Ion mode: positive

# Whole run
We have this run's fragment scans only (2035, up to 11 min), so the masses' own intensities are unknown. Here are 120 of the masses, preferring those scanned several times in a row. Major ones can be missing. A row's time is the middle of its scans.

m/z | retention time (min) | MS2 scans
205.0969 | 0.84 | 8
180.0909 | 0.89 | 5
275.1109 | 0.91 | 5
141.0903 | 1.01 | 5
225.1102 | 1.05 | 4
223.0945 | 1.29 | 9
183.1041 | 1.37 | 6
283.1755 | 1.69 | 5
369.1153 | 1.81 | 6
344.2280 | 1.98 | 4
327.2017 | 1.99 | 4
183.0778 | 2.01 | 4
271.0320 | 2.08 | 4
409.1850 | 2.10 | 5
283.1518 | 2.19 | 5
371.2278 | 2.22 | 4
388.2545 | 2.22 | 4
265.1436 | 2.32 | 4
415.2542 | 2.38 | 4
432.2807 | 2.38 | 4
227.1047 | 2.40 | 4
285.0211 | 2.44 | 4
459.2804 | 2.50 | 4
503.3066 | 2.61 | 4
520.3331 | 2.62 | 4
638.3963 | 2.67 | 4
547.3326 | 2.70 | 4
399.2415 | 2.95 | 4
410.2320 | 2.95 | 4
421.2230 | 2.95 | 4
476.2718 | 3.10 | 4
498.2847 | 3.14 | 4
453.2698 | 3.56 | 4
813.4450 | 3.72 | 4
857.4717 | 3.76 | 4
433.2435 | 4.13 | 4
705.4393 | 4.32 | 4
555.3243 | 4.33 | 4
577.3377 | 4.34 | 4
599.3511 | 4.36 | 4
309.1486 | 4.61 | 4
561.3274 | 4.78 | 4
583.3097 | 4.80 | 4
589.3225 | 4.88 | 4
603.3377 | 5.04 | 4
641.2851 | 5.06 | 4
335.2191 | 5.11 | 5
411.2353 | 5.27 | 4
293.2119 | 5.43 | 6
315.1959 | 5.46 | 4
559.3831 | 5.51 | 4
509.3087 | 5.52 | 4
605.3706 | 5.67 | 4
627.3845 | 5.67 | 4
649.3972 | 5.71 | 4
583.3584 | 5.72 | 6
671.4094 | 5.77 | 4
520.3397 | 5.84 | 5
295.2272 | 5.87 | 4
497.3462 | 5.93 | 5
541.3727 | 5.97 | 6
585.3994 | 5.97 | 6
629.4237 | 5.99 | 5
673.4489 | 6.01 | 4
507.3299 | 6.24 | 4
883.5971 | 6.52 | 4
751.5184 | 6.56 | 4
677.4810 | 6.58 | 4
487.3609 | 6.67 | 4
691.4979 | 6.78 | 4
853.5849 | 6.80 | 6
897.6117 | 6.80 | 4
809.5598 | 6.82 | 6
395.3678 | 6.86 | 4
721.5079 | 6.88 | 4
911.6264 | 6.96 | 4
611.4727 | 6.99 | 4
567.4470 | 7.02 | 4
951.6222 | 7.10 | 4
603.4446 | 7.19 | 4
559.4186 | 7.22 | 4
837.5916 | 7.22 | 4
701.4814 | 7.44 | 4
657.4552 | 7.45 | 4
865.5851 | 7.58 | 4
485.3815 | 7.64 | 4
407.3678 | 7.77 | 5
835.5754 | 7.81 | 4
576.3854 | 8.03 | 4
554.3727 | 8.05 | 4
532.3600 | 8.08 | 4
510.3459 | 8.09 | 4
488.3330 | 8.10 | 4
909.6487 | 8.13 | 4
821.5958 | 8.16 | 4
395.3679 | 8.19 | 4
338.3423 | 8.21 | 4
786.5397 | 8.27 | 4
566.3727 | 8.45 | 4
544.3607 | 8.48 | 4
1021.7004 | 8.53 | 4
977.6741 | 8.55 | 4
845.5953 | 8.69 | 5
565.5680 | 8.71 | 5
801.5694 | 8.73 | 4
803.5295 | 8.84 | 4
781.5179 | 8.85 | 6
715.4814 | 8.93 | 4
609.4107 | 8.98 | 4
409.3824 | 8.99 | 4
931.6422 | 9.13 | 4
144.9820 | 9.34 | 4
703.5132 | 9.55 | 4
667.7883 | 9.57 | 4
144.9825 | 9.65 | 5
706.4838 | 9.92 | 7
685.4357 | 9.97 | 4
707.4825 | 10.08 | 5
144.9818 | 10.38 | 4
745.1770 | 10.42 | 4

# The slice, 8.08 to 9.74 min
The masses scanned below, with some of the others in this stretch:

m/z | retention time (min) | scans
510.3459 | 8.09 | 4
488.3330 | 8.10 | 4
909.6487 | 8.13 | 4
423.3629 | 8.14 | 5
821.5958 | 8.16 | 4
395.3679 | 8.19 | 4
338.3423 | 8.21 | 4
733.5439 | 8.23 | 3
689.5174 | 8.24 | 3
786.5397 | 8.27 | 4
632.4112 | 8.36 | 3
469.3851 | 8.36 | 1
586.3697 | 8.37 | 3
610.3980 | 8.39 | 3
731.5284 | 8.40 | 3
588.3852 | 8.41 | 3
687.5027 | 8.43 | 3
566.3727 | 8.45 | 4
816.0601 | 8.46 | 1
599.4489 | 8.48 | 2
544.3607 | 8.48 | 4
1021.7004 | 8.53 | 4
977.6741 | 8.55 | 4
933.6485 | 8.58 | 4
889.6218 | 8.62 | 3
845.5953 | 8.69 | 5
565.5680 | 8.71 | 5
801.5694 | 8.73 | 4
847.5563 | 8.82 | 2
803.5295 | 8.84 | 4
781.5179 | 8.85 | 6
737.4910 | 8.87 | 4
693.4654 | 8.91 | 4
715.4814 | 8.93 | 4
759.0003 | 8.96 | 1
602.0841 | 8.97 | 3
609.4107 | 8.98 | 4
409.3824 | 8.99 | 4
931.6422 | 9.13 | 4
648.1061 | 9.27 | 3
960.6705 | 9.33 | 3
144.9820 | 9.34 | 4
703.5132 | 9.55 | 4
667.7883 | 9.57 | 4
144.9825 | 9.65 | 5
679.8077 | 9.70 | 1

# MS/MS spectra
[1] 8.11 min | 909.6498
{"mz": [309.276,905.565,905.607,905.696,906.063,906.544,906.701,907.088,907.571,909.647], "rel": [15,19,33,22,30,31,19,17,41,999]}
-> Tentative composition C46H94NaO15+. This ion alone may not settle the call.

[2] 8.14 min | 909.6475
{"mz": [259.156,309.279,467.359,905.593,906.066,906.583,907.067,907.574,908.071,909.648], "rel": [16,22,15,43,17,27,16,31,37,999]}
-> Tentative composition C46H94NaO15+. This ion alone may not settle the call.

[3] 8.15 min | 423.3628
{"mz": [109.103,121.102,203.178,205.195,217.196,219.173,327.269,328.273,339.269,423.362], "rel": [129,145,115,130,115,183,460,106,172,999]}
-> C30H47O+; most likely C30H46O as [M+H]+. No structure assigned. Confidence 0.82.
Peak formulas, by exact mass:
- 203.178 C15H23+
- 205.195 C15H25+
- 219.173 C15H23O+
- 327.269 C23H35O+ (C7H12 lost)
- 339.269 C24H35O+ (C6H12 lost)
- 423.362 precursor

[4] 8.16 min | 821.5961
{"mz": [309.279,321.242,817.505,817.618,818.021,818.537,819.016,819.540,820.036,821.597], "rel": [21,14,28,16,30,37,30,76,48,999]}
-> Tentative composition C42H86NaO13+. This ion alone may not settle the call.

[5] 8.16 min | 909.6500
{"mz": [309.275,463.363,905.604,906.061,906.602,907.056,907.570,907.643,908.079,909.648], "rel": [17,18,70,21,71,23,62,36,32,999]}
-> Tentative composition C46H94NaO15+. This ion alone may not settle the call.

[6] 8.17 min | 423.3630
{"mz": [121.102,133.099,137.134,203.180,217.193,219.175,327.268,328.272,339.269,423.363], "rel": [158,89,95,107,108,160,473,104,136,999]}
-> C30H47O+; most likely C30H46O as [M+H]+. No structure assigned. Confidence 0.81.
Peak formulas, by exact mass:
- 203.180 C15H23+
- 219.175 C15H23O+
- 327.268 C23H35O+ (C7H12 lost)
- 339.269 C24H35O+ (C6H12 lost)
- 423.363 precursor

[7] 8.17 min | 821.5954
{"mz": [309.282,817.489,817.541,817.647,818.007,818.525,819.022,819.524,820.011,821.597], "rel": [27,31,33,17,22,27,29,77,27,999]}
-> Tentative composition C42H86NaO13+. This ion alone may not settle the call.

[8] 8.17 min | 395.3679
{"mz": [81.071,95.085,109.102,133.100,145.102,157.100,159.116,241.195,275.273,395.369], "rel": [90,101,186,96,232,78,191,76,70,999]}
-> Low-mass fragments fit 159.116 C12H15+, 95.085 C7H11+.

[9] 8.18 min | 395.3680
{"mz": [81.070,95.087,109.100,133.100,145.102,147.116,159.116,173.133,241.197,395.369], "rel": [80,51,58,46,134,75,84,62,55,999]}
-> Tentative composition C29H47+. Confidence 0.88. Class: Steroids and steroid derivatives.
Candidates, with the chance of each:
- Ikshusterol, CCC(CCC(C)C1CCC2C3C(O)C=C4CC(O)CCC4(C)C3CCC12C)C(C)C as [M+H-2H2O]+ (19%)
- Stigmast-4-ene-3,6-diol, CCC(CCC(C)C1CCC2C3CC(O)C4=CC(O)CCC4(C)C3CCC12C)C(C)C as [M+H-2H2O]+ (4%)
- CCC(CCC(C)C1CCC2C3C=CC4=CC=CCC4(C)C3CCC12C)C(C)C as [M+H]+ (4%)
- not listed (73%)
Peak formulas, by exact mass:
- 81.070 C6H9+
- 109.100 C8H13+
- 145.102 C11H13+
- 147.116 C11H15+
- 159.116 C12H15+
- 173.133 C13H17+
- 395.369 precursor

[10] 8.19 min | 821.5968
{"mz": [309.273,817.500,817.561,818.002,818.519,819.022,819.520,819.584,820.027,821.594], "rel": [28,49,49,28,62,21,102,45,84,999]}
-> Tentative composition C42H86NaO13+. This ion alone may not settle the call.

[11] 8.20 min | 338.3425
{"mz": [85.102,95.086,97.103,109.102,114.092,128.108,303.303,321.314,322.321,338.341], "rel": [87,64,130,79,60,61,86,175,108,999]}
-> The ion is C22H44NO+. This scan alone may not settle the call.

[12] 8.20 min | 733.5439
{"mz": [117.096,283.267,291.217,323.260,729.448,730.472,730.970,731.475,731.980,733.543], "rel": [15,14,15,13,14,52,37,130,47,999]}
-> Tentative composition C38H78NaO11+. This ion alone may not settle the call.

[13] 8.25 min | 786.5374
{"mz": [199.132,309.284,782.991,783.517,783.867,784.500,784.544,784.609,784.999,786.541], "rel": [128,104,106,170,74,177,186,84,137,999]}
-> Tentative composition C44H78NNaO7P+. This ion alone may not settle the call.

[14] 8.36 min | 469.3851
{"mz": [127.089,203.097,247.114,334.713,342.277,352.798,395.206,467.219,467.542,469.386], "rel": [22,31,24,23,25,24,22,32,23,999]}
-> Tentative composition C26H54NaO5+. This ion alone may not settle the call.

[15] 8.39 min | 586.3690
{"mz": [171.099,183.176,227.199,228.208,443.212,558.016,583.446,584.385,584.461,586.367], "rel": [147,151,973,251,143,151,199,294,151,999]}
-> Not annotated.

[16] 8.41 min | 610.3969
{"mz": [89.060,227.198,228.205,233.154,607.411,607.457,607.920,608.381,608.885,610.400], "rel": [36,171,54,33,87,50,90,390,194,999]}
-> Low-mass fragments fit 89.060 C4H9O2+.

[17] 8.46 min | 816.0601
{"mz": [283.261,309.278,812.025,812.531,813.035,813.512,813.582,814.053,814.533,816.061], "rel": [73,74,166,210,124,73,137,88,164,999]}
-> No annotation.

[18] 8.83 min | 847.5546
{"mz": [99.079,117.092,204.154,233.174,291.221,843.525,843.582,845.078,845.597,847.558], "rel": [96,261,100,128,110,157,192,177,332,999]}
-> Unknown.

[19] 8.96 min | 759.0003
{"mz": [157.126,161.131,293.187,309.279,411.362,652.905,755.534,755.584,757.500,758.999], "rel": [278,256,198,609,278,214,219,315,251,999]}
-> Not annotated.

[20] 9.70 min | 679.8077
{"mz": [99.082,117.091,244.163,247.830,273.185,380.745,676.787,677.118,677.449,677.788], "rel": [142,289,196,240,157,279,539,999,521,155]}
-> Low-mass fragments fit 117.091 C6H13O2+.

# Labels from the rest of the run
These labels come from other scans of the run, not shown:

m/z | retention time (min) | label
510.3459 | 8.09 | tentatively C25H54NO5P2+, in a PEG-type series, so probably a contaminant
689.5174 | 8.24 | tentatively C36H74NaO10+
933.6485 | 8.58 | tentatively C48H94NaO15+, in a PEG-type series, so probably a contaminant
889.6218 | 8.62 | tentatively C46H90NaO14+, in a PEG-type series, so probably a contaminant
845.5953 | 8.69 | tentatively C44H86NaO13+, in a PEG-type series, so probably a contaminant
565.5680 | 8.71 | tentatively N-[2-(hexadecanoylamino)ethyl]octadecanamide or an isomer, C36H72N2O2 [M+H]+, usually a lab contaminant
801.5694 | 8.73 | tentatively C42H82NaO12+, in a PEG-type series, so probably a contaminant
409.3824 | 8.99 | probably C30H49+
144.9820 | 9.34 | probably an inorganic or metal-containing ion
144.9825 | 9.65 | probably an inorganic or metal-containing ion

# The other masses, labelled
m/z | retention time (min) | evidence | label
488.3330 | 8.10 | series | likely a PEG-type polymer or detergent, in a series with steps of C2H4O
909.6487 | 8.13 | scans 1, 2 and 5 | tentatively C46H94NaO15+
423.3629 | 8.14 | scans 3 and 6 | probably C30H46O [M+H]+
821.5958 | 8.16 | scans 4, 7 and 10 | tentatively C42H86NaO13+
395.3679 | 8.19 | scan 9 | tentatively C29H47+
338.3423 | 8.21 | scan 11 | probably C22H44NO+
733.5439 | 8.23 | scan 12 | tentatively C38H78NaO11+
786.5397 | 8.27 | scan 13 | tentatively C44H78NNaO7P+
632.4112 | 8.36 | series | likely a PEG-type polymer or detergent, in a series with steps of C2H4O
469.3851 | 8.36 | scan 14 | tentatively C26H54NaO5+
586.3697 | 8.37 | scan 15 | unknown
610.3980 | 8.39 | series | likely a PEG-type polymer or detergent, in a series with steps of C2H4O
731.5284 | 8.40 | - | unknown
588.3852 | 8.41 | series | likely a PEG-type polymer or detergent, in a series with steps of C2H4O
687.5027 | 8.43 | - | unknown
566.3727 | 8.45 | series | likely a PEG-type polymer or detergent, in a series with steps of C2H4O
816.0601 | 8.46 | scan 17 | unknown
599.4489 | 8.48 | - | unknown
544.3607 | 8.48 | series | likely a PEG-type polymer or detergent, in a series with steps of C2H4O
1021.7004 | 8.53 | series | likely a PEG-type polymer or detergent, in a series with steps of C2H4O
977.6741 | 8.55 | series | likely a PEG-type polymer or detergent, in a series with steps of C2H4O
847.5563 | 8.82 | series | likely a PEG-type polymer or detergent, in a series with steps of C2H4O
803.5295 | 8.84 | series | likely a PEG-type polymer or detergent, in a series with steps of C2H4O
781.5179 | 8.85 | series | likely a PEG-type polymer or detergent, in a series with steps of C2H4O
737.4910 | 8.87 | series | likely a PEG-type polymer or detergent, in a series with steps of C2H4O
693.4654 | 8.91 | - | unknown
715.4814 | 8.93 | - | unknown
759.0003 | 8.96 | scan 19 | unknown
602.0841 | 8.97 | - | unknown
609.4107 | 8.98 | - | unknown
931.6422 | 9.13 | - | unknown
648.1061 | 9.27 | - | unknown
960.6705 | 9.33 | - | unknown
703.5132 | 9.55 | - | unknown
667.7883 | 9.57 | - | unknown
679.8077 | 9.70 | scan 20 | unknown